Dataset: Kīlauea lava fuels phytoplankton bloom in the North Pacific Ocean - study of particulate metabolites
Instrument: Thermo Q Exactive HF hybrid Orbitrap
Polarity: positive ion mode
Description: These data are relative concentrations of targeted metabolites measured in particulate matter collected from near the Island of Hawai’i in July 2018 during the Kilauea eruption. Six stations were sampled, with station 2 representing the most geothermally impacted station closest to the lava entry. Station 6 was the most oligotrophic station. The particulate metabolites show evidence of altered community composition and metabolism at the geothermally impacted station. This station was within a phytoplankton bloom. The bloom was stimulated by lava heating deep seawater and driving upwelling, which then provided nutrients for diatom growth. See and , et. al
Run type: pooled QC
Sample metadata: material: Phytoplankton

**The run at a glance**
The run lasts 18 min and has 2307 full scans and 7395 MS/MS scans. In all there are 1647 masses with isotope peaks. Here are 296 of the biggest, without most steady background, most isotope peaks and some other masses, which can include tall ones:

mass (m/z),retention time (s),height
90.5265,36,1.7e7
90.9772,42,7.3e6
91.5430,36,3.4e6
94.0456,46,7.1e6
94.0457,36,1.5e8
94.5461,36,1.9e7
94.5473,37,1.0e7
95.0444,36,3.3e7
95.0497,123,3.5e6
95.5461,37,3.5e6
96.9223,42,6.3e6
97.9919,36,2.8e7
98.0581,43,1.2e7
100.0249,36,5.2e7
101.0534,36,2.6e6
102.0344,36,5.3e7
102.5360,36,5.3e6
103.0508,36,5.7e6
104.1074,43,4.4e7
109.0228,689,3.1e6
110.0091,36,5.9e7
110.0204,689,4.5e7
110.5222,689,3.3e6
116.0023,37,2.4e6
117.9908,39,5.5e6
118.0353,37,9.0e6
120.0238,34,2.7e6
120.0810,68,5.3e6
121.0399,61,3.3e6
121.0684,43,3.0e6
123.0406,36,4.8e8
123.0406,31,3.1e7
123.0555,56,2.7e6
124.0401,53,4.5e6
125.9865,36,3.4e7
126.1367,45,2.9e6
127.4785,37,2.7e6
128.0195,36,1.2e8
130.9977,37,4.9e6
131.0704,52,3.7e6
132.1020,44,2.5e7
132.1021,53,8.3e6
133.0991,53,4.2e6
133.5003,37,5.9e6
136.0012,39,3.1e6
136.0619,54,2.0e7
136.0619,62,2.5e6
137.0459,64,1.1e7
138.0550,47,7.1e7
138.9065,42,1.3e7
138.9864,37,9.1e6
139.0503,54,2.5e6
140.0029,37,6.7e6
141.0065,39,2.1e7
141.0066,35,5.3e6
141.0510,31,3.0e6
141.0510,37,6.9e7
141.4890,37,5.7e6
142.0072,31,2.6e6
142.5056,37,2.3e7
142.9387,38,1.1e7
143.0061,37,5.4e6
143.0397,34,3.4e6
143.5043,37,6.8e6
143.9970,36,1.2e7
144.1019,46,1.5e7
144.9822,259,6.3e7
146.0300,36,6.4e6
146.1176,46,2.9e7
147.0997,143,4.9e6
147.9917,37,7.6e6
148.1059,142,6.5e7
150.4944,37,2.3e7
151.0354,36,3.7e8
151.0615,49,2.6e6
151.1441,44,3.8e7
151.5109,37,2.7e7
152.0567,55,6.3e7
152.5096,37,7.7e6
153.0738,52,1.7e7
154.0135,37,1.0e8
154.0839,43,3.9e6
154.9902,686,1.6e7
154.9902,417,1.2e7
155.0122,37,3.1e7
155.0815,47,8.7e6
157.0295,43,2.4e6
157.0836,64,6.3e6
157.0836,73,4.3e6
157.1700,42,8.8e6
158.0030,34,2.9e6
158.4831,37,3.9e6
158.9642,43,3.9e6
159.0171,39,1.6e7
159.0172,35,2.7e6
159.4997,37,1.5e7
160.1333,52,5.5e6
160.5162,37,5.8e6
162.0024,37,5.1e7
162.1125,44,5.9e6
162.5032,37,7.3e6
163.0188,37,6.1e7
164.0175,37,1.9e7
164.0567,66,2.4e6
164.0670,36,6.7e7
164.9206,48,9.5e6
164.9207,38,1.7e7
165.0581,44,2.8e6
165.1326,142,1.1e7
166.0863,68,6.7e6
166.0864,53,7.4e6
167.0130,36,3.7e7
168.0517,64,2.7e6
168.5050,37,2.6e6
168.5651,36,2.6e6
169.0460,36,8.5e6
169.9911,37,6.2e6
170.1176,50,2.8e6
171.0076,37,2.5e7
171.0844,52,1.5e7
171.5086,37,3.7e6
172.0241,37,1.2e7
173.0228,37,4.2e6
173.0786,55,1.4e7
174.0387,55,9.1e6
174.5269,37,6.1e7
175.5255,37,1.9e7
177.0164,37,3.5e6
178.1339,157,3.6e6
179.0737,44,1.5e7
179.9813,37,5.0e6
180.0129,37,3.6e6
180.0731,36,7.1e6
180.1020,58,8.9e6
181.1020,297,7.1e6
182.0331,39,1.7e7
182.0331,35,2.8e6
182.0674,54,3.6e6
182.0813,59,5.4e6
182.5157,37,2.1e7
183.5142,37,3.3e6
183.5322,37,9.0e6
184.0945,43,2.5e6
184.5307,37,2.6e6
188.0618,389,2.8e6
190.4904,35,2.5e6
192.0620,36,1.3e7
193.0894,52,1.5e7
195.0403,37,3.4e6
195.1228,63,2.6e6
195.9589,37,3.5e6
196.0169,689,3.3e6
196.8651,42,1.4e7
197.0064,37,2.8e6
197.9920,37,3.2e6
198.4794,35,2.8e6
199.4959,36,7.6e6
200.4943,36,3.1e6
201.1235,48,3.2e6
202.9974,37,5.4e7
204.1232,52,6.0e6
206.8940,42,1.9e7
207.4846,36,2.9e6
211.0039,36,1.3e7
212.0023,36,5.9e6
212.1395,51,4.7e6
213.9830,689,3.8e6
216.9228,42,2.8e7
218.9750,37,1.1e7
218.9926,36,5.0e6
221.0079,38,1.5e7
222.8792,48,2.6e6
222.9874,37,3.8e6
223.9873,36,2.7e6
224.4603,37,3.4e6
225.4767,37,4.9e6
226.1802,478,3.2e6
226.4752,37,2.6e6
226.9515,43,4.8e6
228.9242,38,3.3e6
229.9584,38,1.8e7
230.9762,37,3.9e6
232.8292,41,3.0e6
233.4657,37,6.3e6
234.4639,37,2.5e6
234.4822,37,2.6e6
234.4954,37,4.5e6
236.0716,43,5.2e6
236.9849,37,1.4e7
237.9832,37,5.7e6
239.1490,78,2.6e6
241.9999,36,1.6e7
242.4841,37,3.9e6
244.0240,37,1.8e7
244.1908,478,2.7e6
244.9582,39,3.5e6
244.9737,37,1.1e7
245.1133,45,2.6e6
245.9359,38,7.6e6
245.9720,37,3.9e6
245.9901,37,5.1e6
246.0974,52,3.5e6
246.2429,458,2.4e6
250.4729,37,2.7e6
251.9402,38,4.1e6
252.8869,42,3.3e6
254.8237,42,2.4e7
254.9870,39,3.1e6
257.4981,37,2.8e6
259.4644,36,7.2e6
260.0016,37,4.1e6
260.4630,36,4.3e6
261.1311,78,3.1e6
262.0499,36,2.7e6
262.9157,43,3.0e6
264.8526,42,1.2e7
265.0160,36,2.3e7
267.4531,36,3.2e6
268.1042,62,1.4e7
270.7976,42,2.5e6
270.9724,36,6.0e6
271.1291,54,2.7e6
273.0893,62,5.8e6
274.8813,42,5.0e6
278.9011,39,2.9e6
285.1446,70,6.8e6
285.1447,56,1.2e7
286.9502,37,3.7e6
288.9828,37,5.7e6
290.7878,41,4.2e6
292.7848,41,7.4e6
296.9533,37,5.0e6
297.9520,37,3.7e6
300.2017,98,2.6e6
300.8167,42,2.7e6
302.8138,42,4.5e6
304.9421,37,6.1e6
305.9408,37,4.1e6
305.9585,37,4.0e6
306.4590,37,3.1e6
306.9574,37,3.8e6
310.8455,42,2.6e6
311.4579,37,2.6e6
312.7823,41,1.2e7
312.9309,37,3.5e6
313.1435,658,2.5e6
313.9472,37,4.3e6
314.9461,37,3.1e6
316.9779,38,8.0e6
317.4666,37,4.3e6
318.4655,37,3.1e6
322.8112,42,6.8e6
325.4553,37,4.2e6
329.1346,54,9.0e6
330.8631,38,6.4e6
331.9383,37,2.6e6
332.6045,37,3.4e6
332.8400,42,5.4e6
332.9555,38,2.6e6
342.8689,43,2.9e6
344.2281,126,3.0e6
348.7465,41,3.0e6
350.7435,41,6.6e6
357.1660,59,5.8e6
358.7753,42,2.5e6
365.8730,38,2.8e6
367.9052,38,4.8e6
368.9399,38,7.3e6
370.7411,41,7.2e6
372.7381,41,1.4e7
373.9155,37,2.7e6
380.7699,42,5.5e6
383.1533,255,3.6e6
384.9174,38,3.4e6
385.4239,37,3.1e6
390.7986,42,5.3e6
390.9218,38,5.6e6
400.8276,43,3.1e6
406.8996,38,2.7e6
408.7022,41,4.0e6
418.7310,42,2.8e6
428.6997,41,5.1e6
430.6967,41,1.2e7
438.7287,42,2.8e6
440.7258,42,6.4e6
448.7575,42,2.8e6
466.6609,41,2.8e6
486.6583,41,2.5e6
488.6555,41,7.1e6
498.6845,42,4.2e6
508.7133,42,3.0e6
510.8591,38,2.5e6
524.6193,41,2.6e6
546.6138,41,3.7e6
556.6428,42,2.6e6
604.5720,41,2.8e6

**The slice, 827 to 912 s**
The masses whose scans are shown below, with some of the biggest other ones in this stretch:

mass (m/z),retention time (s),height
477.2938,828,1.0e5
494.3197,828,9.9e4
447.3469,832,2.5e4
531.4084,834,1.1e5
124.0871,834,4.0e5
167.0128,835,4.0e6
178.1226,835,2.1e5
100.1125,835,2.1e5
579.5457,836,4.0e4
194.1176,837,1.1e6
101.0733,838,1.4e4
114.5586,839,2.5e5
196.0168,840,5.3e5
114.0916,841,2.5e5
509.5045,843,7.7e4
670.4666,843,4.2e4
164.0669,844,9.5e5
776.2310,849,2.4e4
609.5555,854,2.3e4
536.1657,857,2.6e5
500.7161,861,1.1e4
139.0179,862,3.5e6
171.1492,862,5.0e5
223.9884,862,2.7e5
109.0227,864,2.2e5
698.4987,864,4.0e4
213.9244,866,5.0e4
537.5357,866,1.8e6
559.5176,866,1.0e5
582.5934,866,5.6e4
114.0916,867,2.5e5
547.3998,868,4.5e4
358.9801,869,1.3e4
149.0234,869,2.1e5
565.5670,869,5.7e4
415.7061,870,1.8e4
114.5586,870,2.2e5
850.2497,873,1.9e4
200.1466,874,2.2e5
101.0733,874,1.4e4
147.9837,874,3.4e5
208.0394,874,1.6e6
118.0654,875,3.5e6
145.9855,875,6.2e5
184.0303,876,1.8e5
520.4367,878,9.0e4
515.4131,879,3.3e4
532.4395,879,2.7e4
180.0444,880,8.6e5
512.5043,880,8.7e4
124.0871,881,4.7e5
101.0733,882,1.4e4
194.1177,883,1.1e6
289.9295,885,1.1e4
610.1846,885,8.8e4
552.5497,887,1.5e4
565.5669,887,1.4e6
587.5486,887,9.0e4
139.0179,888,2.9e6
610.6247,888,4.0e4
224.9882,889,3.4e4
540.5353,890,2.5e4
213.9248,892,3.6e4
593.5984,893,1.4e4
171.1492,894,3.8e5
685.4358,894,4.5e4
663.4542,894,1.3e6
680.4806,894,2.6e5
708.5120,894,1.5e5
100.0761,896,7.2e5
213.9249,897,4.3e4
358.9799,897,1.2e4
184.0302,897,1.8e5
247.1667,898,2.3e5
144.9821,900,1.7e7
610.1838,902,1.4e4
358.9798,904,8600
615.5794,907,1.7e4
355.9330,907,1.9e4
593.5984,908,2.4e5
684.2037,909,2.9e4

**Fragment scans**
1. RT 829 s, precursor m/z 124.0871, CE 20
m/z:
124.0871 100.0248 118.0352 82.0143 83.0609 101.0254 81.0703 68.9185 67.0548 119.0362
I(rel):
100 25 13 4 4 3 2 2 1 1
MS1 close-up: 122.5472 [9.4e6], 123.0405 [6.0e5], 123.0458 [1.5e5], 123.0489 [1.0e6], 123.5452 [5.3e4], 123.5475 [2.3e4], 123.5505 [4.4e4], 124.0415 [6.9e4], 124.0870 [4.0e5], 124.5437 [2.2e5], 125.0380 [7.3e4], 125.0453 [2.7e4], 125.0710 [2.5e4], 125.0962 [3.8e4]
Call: Ion C6H10N3+, likely [M+H]+ of C6H9N3; structure open. The spectrum may be mixed.

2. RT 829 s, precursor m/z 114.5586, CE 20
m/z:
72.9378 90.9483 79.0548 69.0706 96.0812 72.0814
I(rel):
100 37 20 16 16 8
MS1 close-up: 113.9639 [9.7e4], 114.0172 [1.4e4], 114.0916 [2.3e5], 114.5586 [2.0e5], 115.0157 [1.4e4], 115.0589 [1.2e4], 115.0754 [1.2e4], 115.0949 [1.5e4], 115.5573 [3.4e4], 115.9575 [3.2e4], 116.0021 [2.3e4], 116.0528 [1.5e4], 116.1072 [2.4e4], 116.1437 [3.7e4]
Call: Not annotated. The spectrum may be mixed.

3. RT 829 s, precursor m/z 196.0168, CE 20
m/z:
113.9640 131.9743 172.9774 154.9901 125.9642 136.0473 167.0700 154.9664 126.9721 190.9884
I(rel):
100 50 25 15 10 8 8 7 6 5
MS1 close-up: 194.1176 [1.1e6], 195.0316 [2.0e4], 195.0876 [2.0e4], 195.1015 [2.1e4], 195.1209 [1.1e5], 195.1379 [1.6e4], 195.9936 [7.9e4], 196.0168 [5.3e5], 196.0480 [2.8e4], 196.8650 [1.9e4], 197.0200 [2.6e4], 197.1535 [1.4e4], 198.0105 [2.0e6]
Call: Reads as inorganic or metal-containing ion.

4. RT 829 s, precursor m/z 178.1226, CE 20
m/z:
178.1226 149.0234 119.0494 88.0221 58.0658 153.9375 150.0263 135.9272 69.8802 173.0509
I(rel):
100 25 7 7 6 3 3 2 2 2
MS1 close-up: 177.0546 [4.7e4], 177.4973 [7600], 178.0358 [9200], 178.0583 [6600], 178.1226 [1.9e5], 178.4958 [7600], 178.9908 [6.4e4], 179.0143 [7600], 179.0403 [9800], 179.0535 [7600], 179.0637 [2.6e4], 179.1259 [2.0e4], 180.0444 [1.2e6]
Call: Best ion formula, uncertain: C11H16NO+.

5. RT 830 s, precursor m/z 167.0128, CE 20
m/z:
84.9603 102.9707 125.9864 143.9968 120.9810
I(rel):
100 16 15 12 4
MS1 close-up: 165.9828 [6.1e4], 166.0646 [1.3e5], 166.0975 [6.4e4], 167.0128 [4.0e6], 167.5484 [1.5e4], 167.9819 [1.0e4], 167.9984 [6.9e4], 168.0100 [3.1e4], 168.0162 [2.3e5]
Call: Reads as inorganic or metal-containing ion.

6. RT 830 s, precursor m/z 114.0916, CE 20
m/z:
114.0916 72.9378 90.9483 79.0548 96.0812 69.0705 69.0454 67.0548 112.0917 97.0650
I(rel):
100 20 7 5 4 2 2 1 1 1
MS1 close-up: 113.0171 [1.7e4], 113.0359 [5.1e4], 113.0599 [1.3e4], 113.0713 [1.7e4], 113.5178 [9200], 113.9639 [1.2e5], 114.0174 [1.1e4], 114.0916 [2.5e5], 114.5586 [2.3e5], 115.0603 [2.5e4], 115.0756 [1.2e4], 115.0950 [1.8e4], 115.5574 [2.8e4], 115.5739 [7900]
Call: Ion C6H12NO+, likely [M+H]+ of C6H11NO; structure open. The spectrum may be mixed.

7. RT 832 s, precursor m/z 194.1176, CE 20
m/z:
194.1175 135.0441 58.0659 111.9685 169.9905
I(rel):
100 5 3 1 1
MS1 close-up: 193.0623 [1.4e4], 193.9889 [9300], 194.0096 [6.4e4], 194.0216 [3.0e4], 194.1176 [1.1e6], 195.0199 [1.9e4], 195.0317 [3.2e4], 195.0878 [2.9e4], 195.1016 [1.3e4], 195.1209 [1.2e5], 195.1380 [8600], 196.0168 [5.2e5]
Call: [M]+ of C11H16NO2; best candidate, uncertain: (4-carboxyphenyl)methyl-trimethylazanium, C[N+](C)(C)Cc1ccc(C(=O)O)cc1.
Fragment ions: 58.0659 C3H8N+ | 135.0441 C8H7O2+ | 194.1175 C11H16NO2+ (precursor)
Ranked candidates for C11H16NO2 [M]+: (4-carboxyphenyl)methyl-trimethylazanium, C[N+](C)(C)Cc1ccc(C(=O)O)cc1, p=0.58 | (3-carboxyphenyl)methyl-trimethylazanium, C[N+](C)(C)Cc1cccc(C(=O)O)c1, p=0.06 | something else, p=0.36

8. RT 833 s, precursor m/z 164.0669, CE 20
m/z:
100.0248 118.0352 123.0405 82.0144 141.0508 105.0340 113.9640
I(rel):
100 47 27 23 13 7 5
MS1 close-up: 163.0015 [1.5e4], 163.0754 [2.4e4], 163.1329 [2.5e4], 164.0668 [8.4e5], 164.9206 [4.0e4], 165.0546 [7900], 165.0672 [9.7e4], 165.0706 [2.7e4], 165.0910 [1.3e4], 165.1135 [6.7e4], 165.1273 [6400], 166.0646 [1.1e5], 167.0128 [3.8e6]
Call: Reads as magnesium adduct ion (MgC6H10N3O+).

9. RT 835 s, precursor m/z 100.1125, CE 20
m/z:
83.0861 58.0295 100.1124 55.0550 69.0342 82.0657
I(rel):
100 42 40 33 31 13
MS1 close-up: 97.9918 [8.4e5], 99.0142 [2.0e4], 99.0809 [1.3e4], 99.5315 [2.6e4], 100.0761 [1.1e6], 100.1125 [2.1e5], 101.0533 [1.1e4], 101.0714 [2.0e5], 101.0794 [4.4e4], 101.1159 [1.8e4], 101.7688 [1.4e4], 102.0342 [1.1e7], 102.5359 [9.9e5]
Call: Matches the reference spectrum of Cyclohexylamine. Formula C6H13N, ion [M+H]+, structure NC1CCCCC1. Compound class: Organic nitrogen compounds / Organonitrogen compounds.
Fragment ions: 55.0550 C4H7+ | 83.0861 C6H11+ | 100.1124 C6H14N+ (precursor)

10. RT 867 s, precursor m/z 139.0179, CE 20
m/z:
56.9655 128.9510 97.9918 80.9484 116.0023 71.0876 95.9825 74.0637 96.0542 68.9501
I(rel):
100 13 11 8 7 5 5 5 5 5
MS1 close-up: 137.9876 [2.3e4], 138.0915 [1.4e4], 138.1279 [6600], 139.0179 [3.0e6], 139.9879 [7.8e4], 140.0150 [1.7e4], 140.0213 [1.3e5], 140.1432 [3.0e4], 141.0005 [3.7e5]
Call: Reads as inorganic or metal-containing ion. A better scan would help confirm this.

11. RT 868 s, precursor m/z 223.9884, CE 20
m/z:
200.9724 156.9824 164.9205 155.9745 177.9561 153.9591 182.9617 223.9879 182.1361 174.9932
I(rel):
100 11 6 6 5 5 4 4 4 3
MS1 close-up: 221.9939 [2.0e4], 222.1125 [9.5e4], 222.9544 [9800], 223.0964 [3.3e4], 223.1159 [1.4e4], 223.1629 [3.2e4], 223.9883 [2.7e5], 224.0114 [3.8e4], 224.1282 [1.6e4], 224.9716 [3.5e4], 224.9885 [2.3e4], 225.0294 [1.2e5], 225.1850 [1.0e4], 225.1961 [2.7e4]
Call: Reads as inorganic or metal-containing ion.

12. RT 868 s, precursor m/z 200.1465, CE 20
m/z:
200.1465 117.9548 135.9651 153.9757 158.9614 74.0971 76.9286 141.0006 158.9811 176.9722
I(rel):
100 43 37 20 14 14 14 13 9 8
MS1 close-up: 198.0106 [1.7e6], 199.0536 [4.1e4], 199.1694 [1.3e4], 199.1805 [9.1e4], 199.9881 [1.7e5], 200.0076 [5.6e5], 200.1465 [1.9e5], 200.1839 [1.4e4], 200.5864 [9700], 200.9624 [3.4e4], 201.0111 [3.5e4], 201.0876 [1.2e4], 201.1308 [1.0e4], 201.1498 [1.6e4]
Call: Not annotated. The spectrum may be mixed.

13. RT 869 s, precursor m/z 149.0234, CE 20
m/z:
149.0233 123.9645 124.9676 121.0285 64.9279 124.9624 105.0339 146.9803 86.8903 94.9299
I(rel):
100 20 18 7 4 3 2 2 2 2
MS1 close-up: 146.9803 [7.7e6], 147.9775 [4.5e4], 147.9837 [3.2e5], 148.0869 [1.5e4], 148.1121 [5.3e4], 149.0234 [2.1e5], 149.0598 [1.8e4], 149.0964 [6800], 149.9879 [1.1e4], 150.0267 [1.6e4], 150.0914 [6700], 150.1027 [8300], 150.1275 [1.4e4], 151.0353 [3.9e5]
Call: Best ion formula, uncertain: C8H5O3+.

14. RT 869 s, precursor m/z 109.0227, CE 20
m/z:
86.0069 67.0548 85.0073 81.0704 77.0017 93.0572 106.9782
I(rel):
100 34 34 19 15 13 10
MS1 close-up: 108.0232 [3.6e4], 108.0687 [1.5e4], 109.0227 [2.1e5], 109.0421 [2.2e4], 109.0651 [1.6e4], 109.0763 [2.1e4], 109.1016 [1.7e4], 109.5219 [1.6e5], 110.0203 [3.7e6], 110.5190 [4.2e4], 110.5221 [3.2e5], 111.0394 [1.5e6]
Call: No confident match or formula. The spectrum may be mixed.

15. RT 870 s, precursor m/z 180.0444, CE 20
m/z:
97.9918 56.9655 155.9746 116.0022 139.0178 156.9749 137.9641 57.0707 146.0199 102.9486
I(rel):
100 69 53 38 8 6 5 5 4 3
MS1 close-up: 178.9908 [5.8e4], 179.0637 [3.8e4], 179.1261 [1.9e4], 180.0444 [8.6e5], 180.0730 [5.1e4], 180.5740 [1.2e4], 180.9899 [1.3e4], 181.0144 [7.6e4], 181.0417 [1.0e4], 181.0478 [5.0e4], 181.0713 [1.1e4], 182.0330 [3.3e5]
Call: Reads as calcium adduct ion (CaC6H10N3O+). A better scan would help confirm this.

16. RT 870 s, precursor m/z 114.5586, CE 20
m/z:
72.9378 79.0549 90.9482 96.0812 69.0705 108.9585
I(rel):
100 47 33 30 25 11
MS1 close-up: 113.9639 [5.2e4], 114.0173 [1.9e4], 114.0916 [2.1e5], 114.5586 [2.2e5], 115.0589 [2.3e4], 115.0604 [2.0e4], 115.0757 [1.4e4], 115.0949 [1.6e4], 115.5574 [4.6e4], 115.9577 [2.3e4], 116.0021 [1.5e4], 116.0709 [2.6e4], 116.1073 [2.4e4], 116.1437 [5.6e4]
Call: Unassigned. The spectrum may be mixed.

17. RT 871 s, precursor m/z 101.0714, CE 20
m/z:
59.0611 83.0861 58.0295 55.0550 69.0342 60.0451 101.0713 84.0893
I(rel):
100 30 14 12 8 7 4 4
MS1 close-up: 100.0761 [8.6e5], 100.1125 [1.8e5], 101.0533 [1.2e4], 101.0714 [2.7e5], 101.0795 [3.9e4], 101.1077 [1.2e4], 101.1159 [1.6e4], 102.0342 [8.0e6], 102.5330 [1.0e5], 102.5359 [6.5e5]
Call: Ion C4H9N2O+, likely [M+H]+ of C4H8N2O; structure open. Class: Carboxylic acids and derivatives.
Fragment ions: 58.0295 C2H4NO+ | 59.0611 C2H7N2+ | 60.0451 C2H6NO+ | 101.0713 C4H9N2O+ (precursor)
Ranked candidates for C4H8N2O [M+H]+: CC(=O)N(C)C=N (in silico), p=0.20 | something else, p=0.80

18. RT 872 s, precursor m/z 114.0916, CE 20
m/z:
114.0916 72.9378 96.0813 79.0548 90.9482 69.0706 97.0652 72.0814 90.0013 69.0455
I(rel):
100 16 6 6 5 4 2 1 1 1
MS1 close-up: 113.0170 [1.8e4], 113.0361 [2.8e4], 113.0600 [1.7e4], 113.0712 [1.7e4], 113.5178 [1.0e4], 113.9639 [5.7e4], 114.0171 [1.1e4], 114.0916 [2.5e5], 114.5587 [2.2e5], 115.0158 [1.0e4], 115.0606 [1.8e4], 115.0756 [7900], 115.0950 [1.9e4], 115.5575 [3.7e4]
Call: Ion C6H12NO+, likely [M+H]+ of C6H11NO; structure open. The spectrum may be mixed.

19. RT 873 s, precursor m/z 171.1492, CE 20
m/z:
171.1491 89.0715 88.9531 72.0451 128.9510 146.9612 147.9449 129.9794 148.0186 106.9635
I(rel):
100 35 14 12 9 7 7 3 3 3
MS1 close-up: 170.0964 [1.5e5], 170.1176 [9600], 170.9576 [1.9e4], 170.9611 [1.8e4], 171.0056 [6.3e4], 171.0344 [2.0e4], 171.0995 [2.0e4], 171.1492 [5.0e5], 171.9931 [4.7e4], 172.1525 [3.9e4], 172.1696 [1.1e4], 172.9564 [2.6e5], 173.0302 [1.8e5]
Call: Ion C9H19N2O+, likely [M+H]+ of C9H18N2O; structure open. A better scan would help confirm this.
Fragment ions: 72.0451 C3H6NO+ | 89.0715 C3H9N2O+ | 171.1491 C9H19N2O+ (precursor)

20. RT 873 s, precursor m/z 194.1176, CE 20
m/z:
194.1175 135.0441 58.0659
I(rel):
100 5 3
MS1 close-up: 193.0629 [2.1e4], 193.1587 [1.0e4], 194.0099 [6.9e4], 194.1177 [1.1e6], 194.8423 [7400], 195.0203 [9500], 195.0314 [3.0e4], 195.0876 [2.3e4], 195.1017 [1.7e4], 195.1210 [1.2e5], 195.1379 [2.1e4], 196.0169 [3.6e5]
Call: [M]+ of C11H16NO2; best candidate, uncertain: (4-carboxyphenyl)methyl-trimethylazanium, C[N+](C)(C)Cc1ccc(C(=O)O)cc1.
Fragment ions: 58.0659 C3H8N+ | 135.0441 C8H7O2+ | 194.1175 C11H16NO2+ (precursor)
Ranked candidates for C11H16NO2 [M]+: (4-carboxyphenyl)methyl-trimethylazanium, C[N+](C)(C)Cc1ccc(C(=O)O)cc1, p=0.58 | (3-carboxyphenyl)methyl-trimethylazanium, C[N+](C)(C)Cc1cccc(C(=O)O)c1, p=0.06 | something else, p=0.36

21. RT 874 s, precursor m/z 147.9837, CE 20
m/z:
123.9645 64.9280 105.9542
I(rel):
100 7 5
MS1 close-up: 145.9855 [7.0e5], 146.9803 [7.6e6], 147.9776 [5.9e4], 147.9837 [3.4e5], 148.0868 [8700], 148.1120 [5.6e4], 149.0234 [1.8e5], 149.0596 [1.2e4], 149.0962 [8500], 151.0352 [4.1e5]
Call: Reads as inorganic or metal-containing ion.

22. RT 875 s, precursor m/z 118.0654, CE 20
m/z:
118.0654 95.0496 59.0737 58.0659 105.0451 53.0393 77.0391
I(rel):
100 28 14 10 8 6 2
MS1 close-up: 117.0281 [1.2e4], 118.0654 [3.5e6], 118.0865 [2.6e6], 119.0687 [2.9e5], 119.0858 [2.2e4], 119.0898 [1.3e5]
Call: Best ion formula, uncertain: C8H8N+.

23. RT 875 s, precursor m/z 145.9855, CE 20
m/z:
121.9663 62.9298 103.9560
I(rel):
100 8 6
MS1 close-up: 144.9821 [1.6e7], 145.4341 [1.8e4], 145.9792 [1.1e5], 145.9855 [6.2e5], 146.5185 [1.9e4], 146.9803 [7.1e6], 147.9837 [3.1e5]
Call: Reads as inorganic or metal-containing ion.

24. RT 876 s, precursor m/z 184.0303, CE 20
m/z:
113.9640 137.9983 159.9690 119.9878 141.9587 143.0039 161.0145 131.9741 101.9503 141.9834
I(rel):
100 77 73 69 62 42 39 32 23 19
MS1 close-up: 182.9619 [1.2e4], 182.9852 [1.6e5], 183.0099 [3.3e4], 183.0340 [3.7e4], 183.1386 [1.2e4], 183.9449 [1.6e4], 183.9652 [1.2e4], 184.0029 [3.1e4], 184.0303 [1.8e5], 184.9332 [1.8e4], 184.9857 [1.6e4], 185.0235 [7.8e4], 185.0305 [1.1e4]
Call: Reads as inorganic or metal-containing ion.

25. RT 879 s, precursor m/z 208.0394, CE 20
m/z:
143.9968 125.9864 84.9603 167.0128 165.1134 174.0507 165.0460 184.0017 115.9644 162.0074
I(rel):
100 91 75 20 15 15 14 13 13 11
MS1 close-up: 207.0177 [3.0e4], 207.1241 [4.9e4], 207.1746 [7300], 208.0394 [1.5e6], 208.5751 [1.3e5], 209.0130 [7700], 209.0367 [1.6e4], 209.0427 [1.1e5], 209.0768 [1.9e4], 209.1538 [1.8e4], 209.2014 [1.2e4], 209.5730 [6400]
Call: Reads as calcium adduct ion (CaC7H10N3O2+). A better scan would help confirm this.

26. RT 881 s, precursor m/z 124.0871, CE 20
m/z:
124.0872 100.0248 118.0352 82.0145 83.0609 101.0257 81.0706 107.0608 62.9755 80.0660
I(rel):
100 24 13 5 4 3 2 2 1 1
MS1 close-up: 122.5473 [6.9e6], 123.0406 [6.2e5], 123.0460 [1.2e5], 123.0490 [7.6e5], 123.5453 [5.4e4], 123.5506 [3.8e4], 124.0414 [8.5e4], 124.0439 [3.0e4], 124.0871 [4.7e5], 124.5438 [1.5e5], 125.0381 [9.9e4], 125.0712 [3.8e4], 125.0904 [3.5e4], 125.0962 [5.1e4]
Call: Ion formula C6H10N3+; adduct and structure open.

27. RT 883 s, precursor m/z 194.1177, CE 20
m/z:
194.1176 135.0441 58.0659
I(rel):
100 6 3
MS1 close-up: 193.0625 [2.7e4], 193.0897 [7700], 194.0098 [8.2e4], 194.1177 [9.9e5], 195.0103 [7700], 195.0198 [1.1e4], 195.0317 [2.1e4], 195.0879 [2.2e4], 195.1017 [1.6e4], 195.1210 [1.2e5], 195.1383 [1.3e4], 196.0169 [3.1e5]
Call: [M]+ of C11H16NO2; best candidate, uncertain: (4-carboxyphenyl)methyl-trimethylazanium, C[N+](C)(C)Cc1ccc(C(=O)O)cc1.
Fragment ions: 58.0659 C3H8N+ | 135.0441 C8H7O2+ | 194.1176 C11H16NO2+ (precursor)
Ranked candidates for C11H16NO2 [M]+: (4-carboxyphenyl)methyl-trimethylazanium, C[N+](C)(C)Cc1ccc(C(=O)O)cc1, p=0.58 | (3-carboxyphenyl)methyl-trimethylazanium, C[N+](C)(C)Cc1cccc(C(=O)O)c1, p=0.06 | something else, p=0.36

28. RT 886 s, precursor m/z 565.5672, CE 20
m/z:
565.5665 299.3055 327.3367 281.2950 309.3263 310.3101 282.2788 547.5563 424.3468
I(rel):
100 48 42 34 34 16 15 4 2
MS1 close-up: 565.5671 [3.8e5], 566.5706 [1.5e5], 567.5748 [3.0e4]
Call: [M+H]+ of C36H72N2O2; probably N-[2-(hexadecanoylamino)ethyl]octadecanamide, CCCCCCCCCCCCCCCCCC(=O)NCCNC(=O)CCCCCCCCCCCCCCC or a near isomer.
Fragment ions: 281.2950 C18H37N2+ | 299.3055 C18H39N2O+ | 309.3263 C20H41N2+ | 547.5563 C36H71N2O+ | 565.5665 C36H73N2O2+ (precursor)

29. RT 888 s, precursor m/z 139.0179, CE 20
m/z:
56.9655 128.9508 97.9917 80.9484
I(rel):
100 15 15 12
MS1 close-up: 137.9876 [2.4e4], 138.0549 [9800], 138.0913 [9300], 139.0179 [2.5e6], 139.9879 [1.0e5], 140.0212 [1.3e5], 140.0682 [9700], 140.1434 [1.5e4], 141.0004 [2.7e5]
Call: Reads as inorganic or metal-containing ion.

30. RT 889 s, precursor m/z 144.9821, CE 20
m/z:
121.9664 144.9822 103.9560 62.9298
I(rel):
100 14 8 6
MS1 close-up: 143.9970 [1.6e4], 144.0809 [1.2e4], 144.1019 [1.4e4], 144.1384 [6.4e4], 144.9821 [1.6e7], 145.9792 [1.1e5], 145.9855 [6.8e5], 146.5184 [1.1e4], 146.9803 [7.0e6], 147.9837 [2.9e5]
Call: Reads as inorganic or metal-containing ion.

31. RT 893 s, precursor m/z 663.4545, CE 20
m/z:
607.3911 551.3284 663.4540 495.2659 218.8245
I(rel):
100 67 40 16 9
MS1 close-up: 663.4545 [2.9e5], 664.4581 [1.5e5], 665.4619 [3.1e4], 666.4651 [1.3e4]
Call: [M+H]+ of C42H63O4P, probably Tris(2,4-di-tert-butylphenyl)phosphate, CC(C)(C)c1ccc(OP(=O)(Oc2ccc(C(C)(C)C)cc2C(C)(C)C)Oc2ccc(C(C)(C)C)cc2C(C)(C)C)c(C(C)(C)C)c1. Class: Organic phosphoric acids and derivatives.
Fragment ions: 495.2659 C30H40O4P+ | 551.3284 C34H48O4P+ | 607.3911 C38H56O4P+ | 663.4540 C42H64O4P+ (precursor)
Ranked candidates for C42H63O4P [M+H]+: Tris(2,4-di-tert-butylphenyl)phosphate, CC(C)(C)c1ccc(OP(=O)(Oc2ccc(C(C)(C)C)cc2C(C)(C)C)Oc2ccc(C(C)(C)C)cc2C(C)(C)C)c(C(C)(C)C)c1, p=0.77 | something else, p=0.23

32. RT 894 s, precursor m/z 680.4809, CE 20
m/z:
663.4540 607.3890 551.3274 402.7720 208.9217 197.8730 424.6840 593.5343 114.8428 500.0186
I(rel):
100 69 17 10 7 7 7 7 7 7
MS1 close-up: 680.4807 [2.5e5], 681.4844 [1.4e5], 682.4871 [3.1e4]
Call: Appears at about the same time as scan 31, and together they fit one molecule, C42H63O4P, as [M+H]+ there and [M+NH4]+ here. The ion is then C42H67NO4P+.
Fragment ions: 663.4540 C42H64O4P+
Ranked candidates for C42H63O4P [M+NH4]+: Tris(2,4-di-tert-butylphenyl)phosphate, CC(C)(C)c1ccc(OP(=O)(Oc2ccc(C(C)(C)C)cc2C(C)(C)C)Oc2ccc(C(C)(C)C)cc2C(C)(C)C)c(C(C)(C)C)c1, p=0.18 | tris[2-(2,4,4-trimethylpentan-2-yl)phenyl] phosphate, CC(C)(C)CC(C)(C)c1ccccc1OP(=O)(Oc1ccccc1C(C)(C)CC(C)(C)C)Oc1ccccc1C(C)(C)CC(C)(C)C, p=0.03 | something else, p=0.79

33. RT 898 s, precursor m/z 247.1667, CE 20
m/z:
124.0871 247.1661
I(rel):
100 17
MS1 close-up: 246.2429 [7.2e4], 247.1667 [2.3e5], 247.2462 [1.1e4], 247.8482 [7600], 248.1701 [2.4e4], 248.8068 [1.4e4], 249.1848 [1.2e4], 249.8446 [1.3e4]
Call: Ion formula C12H19N6+; adduct and structure open. A better scan would help confirm this.
Fragment ions: 124.0871 C6H10N3+ | 247.1661 C12H19N6+ (precursor)

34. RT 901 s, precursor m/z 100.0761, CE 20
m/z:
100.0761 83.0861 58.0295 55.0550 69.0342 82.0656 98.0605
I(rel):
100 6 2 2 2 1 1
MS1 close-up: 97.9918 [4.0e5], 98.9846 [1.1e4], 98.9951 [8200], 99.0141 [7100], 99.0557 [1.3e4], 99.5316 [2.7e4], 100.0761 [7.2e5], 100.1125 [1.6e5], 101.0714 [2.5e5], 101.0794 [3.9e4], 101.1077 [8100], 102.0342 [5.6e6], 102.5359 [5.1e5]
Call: Best ion formula, uncertain: C5H10NO+.
Fragment ions: 55.0550 C4H7+ | 58.0295 C2H4NO+ | 69.0342 C4H5O+ | 82.0656 C5H8N+ | 100.0761 C5H10NO+ (precursor)
Ranked candidates for C5H9NO [M+H]+: alpha-Valerolactam, CCCC1NC1=O, p=0.10 | something else, p=0.90

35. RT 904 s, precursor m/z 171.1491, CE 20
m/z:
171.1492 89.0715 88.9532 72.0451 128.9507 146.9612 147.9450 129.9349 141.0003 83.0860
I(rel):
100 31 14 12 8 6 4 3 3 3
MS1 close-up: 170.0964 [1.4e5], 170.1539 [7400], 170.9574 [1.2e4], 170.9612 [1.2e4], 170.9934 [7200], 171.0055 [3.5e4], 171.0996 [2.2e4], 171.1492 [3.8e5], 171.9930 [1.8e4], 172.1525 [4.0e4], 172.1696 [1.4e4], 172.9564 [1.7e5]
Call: Ion C9H19N2O+, likely [M+H]+ of C9H18N2O; structure open. A better scan would help confirm this.
Fragment ions: 72.0451 C3H6NO+ | 83.0860 C6H11+ | 89.0715 C3H9N2O+ | 171.1492 C9H19N2O+ (precursor)
Ranked candidates for C9H18N2O [M+H]+: 3-Cyclohexyl-1,1-dimethylurea, CN(C)C(=O)NC1CCCCC1, p=0.32 | something else, p=0.68

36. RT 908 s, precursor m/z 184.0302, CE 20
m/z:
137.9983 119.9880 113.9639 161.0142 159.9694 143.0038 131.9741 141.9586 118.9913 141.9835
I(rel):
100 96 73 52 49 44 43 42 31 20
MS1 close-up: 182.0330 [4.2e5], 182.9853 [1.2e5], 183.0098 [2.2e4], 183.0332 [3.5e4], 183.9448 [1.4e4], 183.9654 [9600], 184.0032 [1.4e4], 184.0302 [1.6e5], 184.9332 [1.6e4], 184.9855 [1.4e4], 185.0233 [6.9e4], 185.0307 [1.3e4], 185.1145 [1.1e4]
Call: Reads as inorganic or metal-containing ion.

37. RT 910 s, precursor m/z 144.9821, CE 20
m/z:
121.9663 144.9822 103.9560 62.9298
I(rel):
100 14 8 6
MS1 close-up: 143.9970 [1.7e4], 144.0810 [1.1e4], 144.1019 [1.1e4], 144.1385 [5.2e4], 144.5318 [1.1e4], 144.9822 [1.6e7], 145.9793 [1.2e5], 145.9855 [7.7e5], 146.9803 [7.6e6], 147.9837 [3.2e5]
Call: Reads as inorganic or metal-containing ion.

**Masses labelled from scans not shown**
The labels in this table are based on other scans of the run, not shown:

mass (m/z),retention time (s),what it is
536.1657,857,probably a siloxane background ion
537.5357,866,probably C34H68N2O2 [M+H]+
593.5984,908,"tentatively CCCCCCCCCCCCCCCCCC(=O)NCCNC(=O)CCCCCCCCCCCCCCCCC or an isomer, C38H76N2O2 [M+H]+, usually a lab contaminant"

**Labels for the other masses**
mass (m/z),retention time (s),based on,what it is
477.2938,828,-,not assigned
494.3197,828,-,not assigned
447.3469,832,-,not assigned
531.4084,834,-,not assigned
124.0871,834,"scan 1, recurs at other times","probably C6H9N3 [M+H]+ (the spectrum may be mixed) (perhaps background, or a peak's tail)"
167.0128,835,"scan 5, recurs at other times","probably an inorganic or metal-containing ion (perhaps background, or a peak's tail)"
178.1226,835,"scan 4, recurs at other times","tentatively C11H16NO+ (perhaps background, or a peak's tail)"
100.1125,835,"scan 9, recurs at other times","putatively Cyclohexylamine, C6H13N [M+H]+, usually a lab contaminant (perhaps background, or a peak's tail)"
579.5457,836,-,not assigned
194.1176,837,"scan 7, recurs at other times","tentatively (4-carboxyphenyl)methyl-trimethylazanium, C11H16NO2 [M]+, usually a lab contaminant (perhaps background, or a peak's tail)"
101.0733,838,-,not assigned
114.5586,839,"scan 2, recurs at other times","not assigned (perhaps background, or a peak's tail)"
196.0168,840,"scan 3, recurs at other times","probably an inorganic or metal-containing ion (perhaps background, or a peak's tail)"
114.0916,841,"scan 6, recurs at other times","probably C6H11NO [M+H]+ (the spectrum may be mixed) (perhaps background, or a peak's tail)"
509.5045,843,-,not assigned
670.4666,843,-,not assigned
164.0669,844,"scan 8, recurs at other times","probably a magnesium adduct ion (perhaps background, or a peak's tail)"
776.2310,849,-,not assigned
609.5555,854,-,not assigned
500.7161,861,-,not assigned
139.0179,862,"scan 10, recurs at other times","probably an inorganic or metal-containing ion (perhaps background, or a peak's tail)"
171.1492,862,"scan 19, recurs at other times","probably C9H18N2O [M+H]+ (perhaps background, or a peak's tail)"
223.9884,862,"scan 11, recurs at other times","probably an inorganic or metal-containing ion (perhaps background, or a peak's tail)"
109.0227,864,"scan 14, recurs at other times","not assigned (perhaps background, or a peak's tail)"
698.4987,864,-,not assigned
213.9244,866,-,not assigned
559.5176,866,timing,probably [M+Na]+ of the molecule that gives 537.5357 (C34H68N2O2)
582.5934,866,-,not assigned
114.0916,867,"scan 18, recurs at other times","probably C6H11NO [M+H]+ (the spectrum may be mixed) (perhaps background, or a peak's tail)"
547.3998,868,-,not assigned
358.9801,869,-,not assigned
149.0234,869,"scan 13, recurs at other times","tentatively C8H5O3+ (perhaps background, or a peak's tail)"
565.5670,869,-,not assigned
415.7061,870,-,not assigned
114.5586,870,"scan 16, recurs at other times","not assigned (perhaps background, or a peak's tail)"
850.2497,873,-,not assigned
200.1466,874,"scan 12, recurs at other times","not assigned (perhaps background, or a peak's tail)"
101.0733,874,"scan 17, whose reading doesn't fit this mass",not assigned
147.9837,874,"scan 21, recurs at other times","probably an inorganic or metal-containing ion (perhaps background, or a peak's tail)"
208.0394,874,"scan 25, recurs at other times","probably a calcium adduct ion (perhaps background, or a peak's tail)"
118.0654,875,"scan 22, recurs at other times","tentatively C8H8N+ (perhaps background, or a peak's tail)"
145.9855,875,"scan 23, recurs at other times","probably an inorganic or metal-containing ion (perhaps background, or a peak's tail)"
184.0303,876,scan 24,probably an inorganic or metal-containing ion
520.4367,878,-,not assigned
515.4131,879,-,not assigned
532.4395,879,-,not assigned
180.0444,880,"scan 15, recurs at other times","probably a calcium adduct ion (perhaps background, or a peak's tail)"
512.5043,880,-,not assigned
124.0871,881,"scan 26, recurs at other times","probably C6H10N3+ (perhaps background, or a peak's tail)"
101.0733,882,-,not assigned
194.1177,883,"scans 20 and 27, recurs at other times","tentatively (4-carboxyphenyl)methyl-trimethylazanium, C11H16NO2 [M]+, usually a lab contaminant (perhaps background, or a peak's tail)"
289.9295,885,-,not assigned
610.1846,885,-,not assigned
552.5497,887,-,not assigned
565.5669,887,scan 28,"likely N-[2-(hexadecanoylamino)ethyl]octadecanamide or an isomer, C36H72N2O2 [M+H]+, usually a lab contaminant"
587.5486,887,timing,"probably [M+Na]+ of the molecule that gives 565.5669 (likely N-[2-(hexadecanoylamino)ethyl]octadecanamide or an isomer), usually a lab contaminant"
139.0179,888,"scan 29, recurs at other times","probably an inorganic or metal-containing ion (perhaps background, or a peak's tail)"
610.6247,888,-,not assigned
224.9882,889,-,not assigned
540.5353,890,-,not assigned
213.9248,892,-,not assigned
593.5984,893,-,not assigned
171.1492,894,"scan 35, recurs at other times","probably C9H18N2O [M+H]+ (perhaps background, or a peak's tail)"
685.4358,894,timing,"probably [M+Na]+ of the molecule that gives 663.4542 (likely Tris(2,4-di-tert-butylphenyl)phosphate), usually a lab contaminant"
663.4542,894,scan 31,"likely Tris(2,4-di-tert-butylphenyl)phosphate, C42H63O4P [M+H]+, usually a lab contaminant"
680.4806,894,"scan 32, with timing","probably [M+NH4]+ of the molecule that gives 663.4542 (likely Tris(2,4-di-tert-butylphenyl)phosphate), usually a lab contaminant"
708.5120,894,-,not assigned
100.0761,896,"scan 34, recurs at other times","tentatively C5H10NO+ (perhaps background, or a peak's tail)"
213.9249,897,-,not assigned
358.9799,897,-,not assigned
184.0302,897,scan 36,probably an inorganic or metal-containing ion
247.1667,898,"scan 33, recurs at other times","probably C12H19N6+ (perhaps background, or a peak's tail)"
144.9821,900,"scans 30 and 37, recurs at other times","probably an inorganic or metal-containing ion (perhaps background, or a peak's tail)"
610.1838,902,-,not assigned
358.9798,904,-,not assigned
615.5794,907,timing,"probably [M+Na]+ of the molecule that gives 593.5984 (C38H76N2O2), usually a lab contaminant"
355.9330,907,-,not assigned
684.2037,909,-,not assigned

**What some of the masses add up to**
- At 866 s, 2 masses probably come from one molecule, C34H68N2O2: 537.5357 [M+H]+ and 559.5176 [M+Na]+.
- At 887 s, 2 masses probably come from one molecule, likely N-[2-(hexadecanoylamino)ethyl]octadecanamide or an isomer (C36H72N2O2), usually a lab contaminant: 565.5669 [M+H]+ and 587.5486 [M+Na]+.
- At 894 s, 3 masses probably come from one molecule, likely Tris(2,4-di-tert-butylphenyl)phosphate (C42H63O4P), usually a lab contaminant: 663.4542 [M+H]+, 685.4358 [M+Na]+ and 680.4806 [M+NH4]+.
- At 908 s, 2 masses probably come from one molecule, tentatively CCCCCCCCCCCCCCCCCC(=O)NCCNC(=O)CCCCCCCCCCCCCCCCC or an isomer (C38H76N2O2), usually a lab contaminant: 593.5984 [M+H]+ and 615.5794 [M+Na]+.